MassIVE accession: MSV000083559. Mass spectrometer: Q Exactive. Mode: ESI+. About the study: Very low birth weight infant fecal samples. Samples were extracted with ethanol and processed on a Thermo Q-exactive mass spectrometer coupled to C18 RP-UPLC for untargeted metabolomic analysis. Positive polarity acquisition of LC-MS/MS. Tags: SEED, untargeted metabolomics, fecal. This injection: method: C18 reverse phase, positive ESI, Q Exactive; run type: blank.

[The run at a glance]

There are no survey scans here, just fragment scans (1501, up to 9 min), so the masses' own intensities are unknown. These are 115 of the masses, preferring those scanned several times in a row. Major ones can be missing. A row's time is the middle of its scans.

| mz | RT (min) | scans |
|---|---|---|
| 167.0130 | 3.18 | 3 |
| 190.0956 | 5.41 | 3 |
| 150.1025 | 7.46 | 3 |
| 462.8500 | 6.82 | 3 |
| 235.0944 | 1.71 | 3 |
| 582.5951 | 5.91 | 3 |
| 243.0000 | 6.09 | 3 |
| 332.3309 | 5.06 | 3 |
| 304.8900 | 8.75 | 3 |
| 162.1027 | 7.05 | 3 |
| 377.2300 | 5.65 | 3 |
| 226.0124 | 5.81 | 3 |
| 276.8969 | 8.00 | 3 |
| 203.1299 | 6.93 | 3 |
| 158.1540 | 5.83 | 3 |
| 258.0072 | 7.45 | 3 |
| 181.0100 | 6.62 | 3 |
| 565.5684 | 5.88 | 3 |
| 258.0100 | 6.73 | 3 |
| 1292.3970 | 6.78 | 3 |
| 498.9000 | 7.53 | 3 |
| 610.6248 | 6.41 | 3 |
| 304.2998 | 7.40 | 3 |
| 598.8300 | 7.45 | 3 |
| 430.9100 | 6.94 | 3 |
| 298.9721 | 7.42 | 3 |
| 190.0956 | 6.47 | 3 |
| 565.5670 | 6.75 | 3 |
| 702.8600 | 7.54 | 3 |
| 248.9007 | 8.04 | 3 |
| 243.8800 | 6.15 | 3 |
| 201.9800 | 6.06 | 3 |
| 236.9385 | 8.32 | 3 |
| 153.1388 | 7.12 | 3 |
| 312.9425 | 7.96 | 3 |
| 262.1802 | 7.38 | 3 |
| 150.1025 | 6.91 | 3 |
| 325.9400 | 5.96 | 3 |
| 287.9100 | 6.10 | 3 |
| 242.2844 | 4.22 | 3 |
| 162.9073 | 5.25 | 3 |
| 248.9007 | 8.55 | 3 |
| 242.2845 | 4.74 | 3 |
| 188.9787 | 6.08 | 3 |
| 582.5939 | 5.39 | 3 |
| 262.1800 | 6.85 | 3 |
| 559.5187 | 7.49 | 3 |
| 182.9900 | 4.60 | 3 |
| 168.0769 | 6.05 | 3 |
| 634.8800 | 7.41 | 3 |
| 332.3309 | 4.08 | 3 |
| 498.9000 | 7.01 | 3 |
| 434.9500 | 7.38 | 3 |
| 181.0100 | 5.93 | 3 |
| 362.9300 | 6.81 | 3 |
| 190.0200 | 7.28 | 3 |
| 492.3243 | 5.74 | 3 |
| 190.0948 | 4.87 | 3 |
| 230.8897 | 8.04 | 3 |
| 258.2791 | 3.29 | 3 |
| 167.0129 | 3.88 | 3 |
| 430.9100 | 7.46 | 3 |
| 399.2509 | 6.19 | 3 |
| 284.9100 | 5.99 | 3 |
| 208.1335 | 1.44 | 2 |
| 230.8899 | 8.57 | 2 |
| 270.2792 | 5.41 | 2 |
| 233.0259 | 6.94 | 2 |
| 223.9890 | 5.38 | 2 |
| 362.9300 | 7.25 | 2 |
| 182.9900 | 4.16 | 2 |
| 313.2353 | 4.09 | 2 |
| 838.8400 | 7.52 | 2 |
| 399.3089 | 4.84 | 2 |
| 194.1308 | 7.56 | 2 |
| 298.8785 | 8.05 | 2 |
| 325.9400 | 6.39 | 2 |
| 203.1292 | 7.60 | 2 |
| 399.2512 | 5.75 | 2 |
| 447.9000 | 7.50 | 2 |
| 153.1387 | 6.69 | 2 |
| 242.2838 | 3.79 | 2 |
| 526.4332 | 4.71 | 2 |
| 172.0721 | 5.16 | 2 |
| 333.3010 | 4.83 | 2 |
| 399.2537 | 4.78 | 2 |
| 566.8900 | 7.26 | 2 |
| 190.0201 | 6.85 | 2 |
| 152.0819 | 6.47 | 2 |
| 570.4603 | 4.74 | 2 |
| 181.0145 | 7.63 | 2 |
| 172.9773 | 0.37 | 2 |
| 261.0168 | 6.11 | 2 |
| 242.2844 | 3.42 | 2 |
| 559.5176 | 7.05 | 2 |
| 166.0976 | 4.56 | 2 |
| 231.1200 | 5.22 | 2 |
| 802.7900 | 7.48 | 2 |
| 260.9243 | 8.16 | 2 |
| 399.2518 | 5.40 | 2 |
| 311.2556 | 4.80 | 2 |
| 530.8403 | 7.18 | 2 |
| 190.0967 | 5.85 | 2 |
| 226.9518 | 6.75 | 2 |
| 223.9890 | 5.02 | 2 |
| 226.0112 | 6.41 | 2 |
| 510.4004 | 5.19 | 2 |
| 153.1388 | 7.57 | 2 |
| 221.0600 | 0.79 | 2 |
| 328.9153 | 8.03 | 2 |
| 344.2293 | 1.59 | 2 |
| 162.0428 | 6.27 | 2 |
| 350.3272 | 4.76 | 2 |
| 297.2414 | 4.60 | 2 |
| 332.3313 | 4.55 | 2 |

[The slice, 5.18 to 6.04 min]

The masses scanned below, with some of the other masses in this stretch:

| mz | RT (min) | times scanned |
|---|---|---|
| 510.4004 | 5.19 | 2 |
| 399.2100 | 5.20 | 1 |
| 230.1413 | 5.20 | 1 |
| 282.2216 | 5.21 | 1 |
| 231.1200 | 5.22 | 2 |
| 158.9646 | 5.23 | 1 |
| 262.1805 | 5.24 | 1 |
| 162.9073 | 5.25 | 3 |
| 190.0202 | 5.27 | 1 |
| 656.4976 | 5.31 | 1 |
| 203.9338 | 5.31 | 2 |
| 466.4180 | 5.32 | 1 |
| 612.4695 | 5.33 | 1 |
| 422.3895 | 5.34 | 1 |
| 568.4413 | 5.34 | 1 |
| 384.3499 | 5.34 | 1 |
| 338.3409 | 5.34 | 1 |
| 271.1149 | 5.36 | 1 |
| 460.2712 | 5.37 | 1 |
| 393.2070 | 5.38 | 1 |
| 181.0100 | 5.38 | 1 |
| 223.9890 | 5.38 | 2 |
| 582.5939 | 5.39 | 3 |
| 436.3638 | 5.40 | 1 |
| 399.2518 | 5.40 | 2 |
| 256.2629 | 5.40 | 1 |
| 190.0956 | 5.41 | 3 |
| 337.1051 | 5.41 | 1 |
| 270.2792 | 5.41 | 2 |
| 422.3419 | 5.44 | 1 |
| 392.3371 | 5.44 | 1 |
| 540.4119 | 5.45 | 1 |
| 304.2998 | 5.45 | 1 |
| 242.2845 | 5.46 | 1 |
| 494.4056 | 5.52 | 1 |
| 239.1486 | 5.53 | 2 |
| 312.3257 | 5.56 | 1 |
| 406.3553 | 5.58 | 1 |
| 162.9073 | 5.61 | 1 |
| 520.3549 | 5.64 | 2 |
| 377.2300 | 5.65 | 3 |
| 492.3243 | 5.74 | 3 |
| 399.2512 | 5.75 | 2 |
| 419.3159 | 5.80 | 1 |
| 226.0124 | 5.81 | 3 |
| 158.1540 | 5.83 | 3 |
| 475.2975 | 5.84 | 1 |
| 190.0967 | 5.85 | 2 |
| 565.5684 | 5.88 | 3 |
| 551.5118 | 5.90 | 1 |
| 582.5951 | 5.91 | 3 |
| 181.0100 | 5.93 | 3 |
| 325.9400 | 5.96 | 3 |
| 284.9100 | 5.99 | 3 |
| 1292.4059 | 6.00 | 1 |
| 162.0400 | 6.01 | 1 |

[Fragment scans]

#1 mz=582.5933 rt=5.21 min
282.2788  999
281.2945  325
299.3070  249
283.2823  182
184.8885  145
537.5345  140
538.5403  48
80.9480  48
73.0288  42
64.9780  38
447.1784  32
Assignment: Likely formula C36H72N2O2 ([M+NH4]+, ion C36H76N3O2+).
Peak assignments:
73.0288 = C3H5O2+
281.2945 = C18H37N2+
282.2788 = C18H36NO+
299.3070 = C18H39N2O+
537.5345 = C34H69N2O2+
Structure candidates for C36H72N2O2 [M+NH4]+, most likely first:
N-[2-(hexadecanoylamino)ethyl]octadecanamide, CCCCCCCCCCCCCCCCCC(=O)NCCNC(=O)CCCCCCCCCCCCCCC: 0.61
not listed: 0.39

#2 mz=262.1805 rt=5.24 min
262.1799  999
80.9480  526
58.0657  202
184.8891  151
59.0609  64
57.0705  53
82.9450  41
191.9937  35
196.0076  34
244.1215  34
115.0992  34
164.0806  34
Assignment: Fragments with one fitting formula: 59.0609 C2H7N2+, 58.0657 C3H8N+, 57.0705 C4H9+. No formula scored well. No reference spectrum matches.

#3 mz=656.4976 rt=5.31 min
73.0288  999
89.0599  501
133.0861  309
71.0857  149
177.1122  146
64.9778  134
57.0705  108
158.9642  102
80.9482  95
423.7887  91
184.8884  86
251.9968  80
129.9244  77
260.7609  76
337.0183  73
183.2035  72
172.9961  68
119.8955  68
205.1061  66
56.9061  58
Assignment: Likely formula C33H66O11 ([M+NH4]+, ion C33H70NO11+).
Peak assignments:
57.0705 = C4H9+
71.0857 = C5H11+
73.0288 = C3H5O2+
89.0599 = C4H9O2+
133.0861 = C6H13O3+
177.1122 = C8H17O4+
205.1061 = C9H17O5+
Structure candidates for C33H66O11 [M+NH4]+, most likely first:
CCCCCCCCCCCCCOCCOCCOCCOCCOCCOCCOCCOCCOCCC(=O)OC: 0.05
CCCCCCCCCCCCCOCCOCCOCCOCCOCCOCCOCCOCCOCCOC(C)=O: 0.05
CCCCCCCCCCOCCOCCOCCOCCOCCOCCOCCOCCOCCC(=O)OC(C)(C)C: 0.03
not listed: 0.87

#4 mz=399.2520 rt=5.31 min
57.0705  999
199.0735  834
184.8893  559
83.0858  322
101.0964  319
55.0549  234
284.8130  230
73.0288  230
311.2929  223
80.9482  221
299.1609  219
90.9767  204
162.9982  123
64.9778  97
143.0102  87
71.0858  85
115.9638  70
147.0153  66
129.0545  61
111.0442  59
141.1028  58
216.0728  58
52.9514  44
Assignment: Tentatively Tri(butoxyethyl)phosphate, CCCCOCCOP(=O)(OCCOCCCC)OCCOCCCC (C18H39O7P, [M+H]+). This scan alone may not settle the call.
Peak assignments:
55.0549 = C4H7+
57.0705 = C4H9+
71.0858 = C5H11+
73.0288 = C3H5O2+
83.0858 = C6H11+
101.0964 = C6H13O+
111.0442 = C6H7O2+
129.0545 = C6H9O3+
143.0102 = C2H8O5P+
199.0735 = C6H16O5P+
299.1609 = C12H28O6P+
Structure candidates for C18H39O7P [M+H]+, most likely first:
Tri(butoxyethyl)phosphate, CCCCOCCOP(=O)(OCCOCCCC)OCCOCCCC: 0.62
tris[2-(2-methylpropoxy)ethyl] phosphate, CC(C)COCCOP(=O)(OCCOCC(C)C)OCCOCC(C)C: 0.03
tris(2-butan-2-yloxyethyl) phosphate, CCC(C)OCCOP(=O)(OCCOC(C)CC)OCCOC(C)CC: 0.03
not listed: 0.32

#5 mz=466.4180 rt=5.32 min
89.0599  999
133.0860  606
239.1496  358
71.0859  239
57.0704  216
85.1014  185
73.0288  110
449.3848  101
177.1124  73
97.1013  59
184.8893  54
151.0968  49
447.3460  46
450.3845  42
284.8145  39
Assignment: Fragments with one fitting formula: 97.1013 C7H13+, 89.0599 C4H9O2+, 85.1014 C6H13+, 73.0288 C3H5O2+, 71.0859 C5H11+, 57.0704 C4H9+. No formula scored well. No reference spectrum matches.

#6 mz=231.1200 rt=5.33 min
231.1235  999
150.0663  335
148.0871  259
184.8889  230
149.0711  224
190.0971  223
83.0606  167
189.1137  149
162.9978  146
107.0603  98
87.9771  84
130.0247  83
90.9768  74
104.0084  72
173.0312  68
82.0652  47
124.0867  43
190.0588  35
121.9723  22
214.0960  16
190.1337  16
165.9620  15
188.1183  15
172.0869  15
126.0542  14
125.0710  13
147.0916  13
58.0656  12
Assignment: Fragments with one fitting formula: 107.0603 C6H7N2+, 83.0606 C4H7N2+, 82.0652 C5H8N+. No formula scored well. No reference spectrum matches.

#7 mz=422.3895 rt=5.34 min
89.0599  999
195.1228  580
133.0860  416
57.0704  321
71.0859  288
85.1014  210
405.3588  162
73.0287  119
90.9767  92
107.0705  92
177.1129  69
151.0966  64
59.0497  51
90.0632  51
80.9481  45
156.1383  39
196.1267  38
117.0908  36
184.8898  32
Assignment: Fragments with one fitting formula: 107.0705 C4H11O3+, 89.0599 C4H9O2+, 85.1014 C6H13+, 73.0287 C3H5O2+, 71.0859 C5H11+, 59.0497 C3H7O+, 57.0704 C4H9+. No formula scored well. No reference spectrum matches.

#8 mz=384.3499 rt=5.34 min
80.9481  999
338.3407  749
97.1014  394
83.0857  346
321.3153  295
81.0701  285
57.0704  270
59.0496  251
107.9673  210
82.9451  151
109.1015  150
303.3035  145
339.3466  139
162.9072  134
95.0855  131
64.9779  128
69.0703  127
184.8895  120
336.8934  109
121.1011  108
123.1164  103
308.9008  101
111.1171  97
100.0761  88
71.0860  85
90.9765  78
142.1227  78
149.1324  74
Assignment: Likely formula C23H45NO3 ([M+H]+, ion C23H46NO3+). This scan alone may not settle the call.
Peak assignments:
57.0704 = C4H9+
59.0496 = C3H7O+
69.0703 = C5H9+
71.0860 = C5H11+
81.0701 = C6H9+
83.0857 = C6H11+
95.0855 = C7H11+
97.1014 = C7H13+
100.0761 = C5H10NO+
109.1015 = C8H13+
111.1171 = C8H15+
121.1011 = C9H13+
123.1164 = C9H15+
142.1227 = C8H16NO+
149.1324 = C11H17+
303.3035 = C22H39+
321.3153 = C22H41O+
338.3407 = C22H44NO+
Structure candidates for C23H45NO3 [M+H]+, most likely first:
23-amino-23-oxotricosanoic acid, NC(=O)CCCCCCCCCCCCCCCCCCCCCC(=O)O: 0.21
not listed: 0.79

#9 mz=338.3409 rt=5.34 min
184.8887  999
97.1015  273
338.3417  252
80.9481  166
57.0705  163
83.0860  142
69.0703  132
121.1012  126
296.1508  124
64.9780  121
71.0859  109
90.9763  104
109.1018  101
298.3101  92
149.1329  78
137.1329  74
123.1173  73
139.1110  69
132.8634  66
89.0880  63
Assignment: Tentative composition C22H44NO+. Possibly formed in the source.

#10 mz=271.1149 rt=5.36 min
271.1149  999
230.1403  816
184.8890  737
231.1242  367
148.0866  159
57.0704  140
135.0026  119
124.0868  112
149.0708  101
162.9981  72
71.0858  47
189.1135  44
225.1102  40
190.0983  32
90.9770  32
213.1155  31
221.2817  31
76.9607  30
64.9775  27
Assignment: Fragments with one fitting formula: 71.0858 C5H11+, 57.0704 C4H9+. No formula scored well. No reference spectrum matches.

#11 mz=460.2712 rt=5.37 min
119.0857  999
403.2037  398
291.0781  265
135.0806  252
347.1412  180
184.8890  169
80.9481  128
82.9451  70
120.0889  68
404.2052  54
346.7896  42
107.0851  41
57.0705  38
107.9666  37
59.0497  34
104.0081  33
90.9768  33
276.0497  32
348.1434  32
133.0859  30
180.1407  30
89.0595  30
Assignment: Tentative composition C26H38NO6+.
Peak assignments:
107.0851 = C8H11+
119.0857 = C9H11+
135.0806 = C9H11O+

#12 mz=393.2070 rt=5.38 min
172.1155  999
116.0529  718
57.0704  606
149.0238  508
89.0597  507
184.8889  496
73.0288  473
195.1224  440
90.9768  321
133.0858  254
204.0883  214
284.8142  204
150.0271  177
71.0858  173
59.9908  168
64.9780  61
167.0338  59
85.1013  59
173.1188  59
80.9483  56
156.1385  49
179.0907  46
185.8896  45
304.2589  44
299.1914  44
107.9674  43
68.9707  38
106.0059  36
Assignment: Tentative composition C16H34NaO9+. Another ion of the same compound would help confirm this. Much of the strong signal is not assigned to this ion.

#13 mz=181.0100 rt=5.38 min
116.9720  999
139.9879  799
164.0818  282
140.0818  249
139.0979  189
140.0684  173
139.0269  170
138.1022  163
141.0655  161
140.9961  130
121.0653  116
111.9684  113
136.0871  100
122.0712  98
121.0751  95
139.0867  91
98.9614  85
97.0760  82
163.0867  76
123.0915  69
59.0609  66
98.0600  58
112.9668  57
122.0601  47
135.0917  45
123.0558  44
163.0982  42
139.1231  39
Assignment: No formula scored well. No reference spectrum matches.

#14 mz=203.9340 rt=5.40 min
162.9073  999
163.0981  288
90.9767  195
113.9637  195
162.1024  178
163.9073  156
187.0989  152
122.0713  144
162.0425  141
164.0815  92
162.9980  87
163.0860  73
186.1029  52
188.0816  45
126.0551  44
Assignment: Likely inorganic or metal-containing ion. This scan alone may not settle the call.

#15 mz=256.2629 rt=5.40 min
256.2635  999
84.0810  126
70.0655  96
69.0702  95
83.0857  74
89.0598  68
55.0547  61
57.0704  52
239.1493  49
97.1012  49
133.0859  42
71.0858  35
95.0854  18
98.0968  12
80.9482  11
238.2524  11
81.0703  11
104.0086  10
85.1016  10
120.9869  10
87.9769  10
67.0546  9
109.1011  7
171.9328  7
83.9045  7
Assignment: Likely formula C16H33NO ([M+H]+, ion C16H34NO+).
Peak assignments:
55.0547 = C4H7+
57.0704 = C4H9+
67.0546 = C5H7+
69.0702 = C5H9+
70.0655 = C4H8N+
71.0858 = C5H11+
81.0703 = C6H9+
83.0857 = C6H11+
84.0810 = C5H10N+
85.1016 = C6H13+
95.0854 = C7H11+
97.1012 = C7H13+
98.0968 = C6H12N+
109.1011 = C8H13+
238.2524 = C16H32N+
256.2635 = C16H34NO+ (precursor)

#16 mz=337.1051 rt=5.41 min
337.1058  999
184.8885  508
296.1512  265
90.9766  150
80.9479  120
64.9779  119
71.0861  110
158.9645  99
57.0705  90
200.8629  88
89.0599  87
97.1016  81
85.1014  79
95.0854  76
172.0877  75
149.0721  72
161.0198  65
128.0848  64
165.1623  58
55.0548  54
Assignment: Tentative composition C18H18NaO5+. This scan alone may not settle the call. Much of the strong signal is not assigned to this ion.

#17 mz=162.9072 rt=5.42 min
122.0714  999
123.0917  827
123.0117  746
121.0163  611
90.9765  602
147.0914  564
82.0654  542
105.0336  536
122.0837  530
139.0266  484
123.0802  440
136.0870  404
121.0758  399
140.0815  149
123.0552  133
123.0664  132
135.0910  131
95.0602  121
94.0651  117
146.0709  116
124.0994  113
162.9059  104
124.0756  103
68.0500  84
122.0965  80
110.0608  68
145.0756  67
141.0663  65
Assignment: No formula scored well. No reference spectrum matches.

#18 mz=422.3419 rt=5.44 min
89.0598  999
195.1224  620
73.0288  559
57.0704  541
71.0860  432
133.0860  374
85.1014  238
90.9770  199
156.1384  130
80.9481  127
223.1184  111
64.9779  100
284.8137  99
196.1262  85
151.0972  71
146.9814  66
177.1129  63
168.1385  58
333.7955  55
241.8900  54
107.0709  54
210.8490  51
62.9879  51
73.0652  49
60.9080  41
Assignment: Fragments with one fitting formula: 107.0709 C4H11O3+, 89.0598 C4H9O2+, 85.1014 C6H13+, 73.0288 C3H5O2+, 71.0860 C5H11+, 57.0704 C4H9+. No formula scored well. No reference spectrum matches.

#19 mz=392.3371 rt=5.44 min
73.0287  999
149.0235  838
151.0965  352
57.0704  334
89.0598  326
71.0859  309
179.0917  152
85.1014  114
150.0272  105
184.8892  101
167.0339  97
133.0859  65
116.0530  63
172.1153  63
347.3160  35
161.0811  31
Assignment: Likely formula C21H42O5 ([M+NH4]+, ion C21H46NO5+).
Peak assignments:
57.0704 = C4H9+
71.0859 = C5H11+
73.0287 = C3H5O2+
85.1014 = C6H13+
151.0965 = C6H15O4+
179.0917 = C7H15O5+
Structure candidates for C21H42O5 [M+NH4]+, most likely first:
CCCCCCCCCCCCCCOCCOCCOCCOC=O (in silico): 0.19
not listed: 0.81

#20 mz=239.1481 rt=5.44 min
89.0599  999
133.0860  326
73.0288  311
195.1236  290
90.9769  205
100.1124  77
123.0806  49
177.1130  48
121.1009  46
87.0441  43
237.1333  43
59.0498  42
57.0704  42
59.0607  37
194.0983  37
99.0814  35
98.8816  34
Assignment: Likely pentaethylene glycol, OCCOCCOCCOCCOCCO (C10H22O6, [M+H]+). Likely class: Organooxygen compounds.
Peak assignments:
57.0704 = C4H9+
59.0498 = C3H7O+
73.0288 = C3H5O2+
87.0441 = C4H7O2+
89.0599 = C4H9O2+ (*CCOCCO)
121.1009 = C9H13+
123.0806 = C8H11O+
133.0860 = C6H13O3+ (*CCOCCOCCO)
177.1130 = C8H17O4+ (*CCOCCOCCOCCO)
195.1236 = C8H19O5+
Structure candidates for C10H22O6 [M+H]+, most likely first:
pentaethylene glycol, OCCOCCOCCOCCOCCO: 0.85
not listed: 0.15

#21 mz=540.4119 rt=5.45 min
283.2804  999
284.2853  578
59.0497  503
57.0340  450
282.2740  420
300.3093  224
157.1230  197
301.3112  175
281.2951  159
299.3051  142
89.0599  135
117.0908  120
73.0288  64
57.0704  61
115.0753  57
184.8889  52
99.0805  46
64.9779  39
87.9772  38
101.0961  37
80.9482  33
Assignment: Fragments with one fitting formula: 157.1230 C9H17O2+, 89.0599 C4H9O2+, 73.0288 C3H5O2+, 59.0497 C3H7O+, 57.0704 C4H9+, 57.0340 C3H5O+. No formula scored well. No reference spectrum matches.

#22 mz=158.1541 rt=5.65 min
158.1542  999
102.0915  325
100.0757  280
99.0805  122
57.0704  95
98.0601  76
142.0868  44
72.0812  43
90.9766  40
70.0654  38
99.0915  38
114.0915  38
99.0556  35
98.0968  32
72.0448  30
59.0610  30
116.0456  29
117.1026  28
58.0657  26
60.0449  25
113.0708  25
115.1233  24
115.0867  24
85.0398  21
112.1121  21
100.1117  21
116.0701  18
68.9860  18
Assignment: Likely formula C9H19NO ([M+H]+, ion C9H20NO+).
Peak assignments:
57.0704 = C4H9+
58.0657 = C3H8N+
60.0449 = C2H6NO+
70.0654 = C4H8N+
72.0448 = C3H6NO+
72.0812 = C4H10N+
98.0968 = C6H12N+
99.0805 = C6H11O+
100.0757 = C5H10NO+
100.1117 = C6H14N+
102.0915 = C5H12NO+
112.1121 = C7H14N+
114.0915 = C6H12NO+
158.1542 = C9H20NO+ (precursor)
Structure candidates for C9H19NO [M+H]+, most likely first:
N,N-dibutylformamide, CCCCN(C=O)CCCC: 0.08
N-heptylacetamide, CCCCCCCNC(C)=O: 0.05
3-methyl-N-propylpentanamide, CCCNC(=O)CC(C)CC: 0.05
not listed: 0.82

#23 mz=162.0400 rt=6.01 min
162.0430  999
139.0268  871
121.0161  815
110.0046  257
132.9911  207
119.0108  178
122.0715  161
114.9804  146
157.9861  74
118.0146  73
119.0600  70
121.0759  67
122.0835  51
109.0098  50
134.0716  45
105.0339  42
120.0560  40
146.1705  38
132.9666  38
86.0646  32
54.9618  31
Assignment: No formula scored well. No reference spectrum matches.

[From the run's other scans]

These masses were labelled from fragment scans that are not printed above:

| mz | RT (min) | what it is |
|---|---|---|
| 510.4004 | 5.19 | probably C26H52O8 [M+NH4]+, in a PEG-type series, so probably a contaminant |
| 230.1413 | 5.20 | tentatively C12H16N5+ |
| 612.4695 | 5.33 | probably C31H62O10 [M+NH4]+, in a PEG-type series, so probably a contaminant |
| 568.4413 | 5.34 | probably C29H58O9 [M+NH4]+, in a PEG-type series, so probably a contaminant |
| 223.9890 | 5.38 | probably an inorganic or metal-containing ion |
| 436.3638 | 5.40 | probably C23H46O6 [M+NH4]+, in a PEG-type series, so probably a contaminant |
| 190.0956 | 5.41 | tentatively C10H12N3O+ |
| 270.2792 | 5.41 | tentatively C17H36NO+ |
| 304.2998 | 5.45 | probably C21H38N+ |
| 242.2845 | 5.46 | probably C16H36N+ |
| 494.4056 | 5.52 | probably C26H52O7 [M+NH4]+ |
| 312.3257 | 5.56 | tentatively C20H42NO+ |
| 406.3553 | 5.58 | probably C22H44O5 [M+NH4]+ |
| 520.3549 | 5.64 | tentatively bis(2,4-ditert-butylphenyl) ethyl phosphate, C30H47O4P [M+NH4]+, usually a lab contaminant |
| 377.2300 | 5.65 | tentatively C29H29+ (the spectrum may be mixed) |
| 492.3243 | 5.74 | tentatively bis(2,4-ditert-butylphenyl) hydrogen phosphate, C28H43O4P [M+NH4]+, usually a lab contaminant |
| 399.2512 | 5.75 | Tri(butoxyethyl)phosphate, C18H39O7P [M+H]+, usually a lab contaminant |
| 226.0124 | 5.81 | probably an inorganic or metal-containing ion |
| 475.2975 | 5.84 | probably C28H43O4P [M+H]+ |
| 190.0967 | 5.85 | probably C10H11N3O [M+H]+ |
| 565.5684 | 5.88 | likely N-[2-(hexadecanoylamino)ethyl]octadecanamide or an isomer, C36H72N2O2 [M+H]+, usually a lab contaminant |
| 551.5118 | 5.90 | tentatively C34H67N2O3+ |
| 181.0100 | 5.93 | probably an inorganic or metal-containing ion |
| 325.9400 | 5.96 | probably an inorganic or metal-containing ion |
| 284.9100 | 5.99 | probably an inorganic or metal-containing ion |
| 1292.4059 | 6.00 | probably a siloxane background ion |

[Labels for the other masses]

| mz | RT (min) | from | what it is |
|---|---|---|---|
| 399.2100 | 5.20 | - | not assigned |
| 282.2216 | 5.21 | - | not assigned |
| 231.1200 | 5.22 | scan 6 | not assigned |
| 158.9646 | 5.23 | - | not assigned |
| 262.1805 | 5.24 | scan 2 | not assigned |
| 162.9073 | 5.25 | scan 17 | not assigned |
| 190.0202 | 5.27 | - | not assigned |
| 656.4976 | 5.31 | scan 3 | probably C33H66O11 [M+NH4]+, in a PEG-type series, so probably a contaminant |
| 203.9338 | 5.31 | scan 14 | probably an inorganic or metal-containing ion |
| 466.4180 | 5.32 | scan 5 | not assigned |
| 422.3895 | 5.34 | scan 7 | not assigned |
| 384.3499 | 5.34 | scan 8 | probably C23H45NO3 [M+H]+ |
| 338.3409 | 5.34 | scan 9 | tentatively C22H44NO+ |
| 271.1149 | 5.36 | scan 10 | not assigned |
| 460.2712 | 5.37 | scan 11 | tentatively C26H38NO6+ |
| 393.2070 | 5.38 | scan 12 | tentatively C16H34NaO9+ (the spectrum may be mixed) |
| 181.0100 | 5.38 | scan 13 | not assigned |
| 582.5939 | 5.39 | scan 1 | probably C36H72N2O2 [M+NH4]+ |
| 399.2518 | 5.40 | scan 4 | tentatively Tri(butoxyethyl)phosphate, C18H39O7P [M+H]+, usually a lab contaminant |
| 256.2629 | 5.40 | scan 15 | probably C16H33NO [M+H]+ |
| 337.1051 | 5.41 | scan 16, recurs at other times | tentatively C18H18NaO5+ (the spectrum may be mixed) (perhaps background, or a peak's tail) |
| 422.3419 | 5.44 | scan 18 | not assigned |
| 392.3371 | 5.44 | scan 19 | probably C21H42O5 [M+NH4]+, in a PEG-type series, so probably a contaminant |
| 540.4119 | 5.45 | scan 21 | not assigned |
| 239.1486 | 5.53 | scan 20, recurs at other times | likely pentaethylene glycol, C10H22O6 [M+H]+, usually a lab contaminant (perhaps background, or a peak's tail) |
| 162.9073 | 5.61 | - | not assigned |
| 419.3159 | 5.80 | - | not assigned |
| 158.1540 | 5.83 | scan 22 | probably C9H19NO [M+H]+ |
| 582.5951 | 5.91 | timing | probably [M+NH4]+ of the molecule that gives 565.5684 (likely N-[2-(hexadecanoylamino)ethyl]octadecanamide or an isomer), usually a lab contaminant |
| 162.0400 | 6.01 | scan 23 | not assigned |

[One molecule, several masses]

- At 5.88 min, 2 masses probably come from one molecule, likely N-[2-(hexadecanoylamino)ethyl]octadecanamide or an isomer (C36H72N2O2), usually a lab contaminant: 565.5684 [M+H]+ and 582.5951 [M+NH4]+.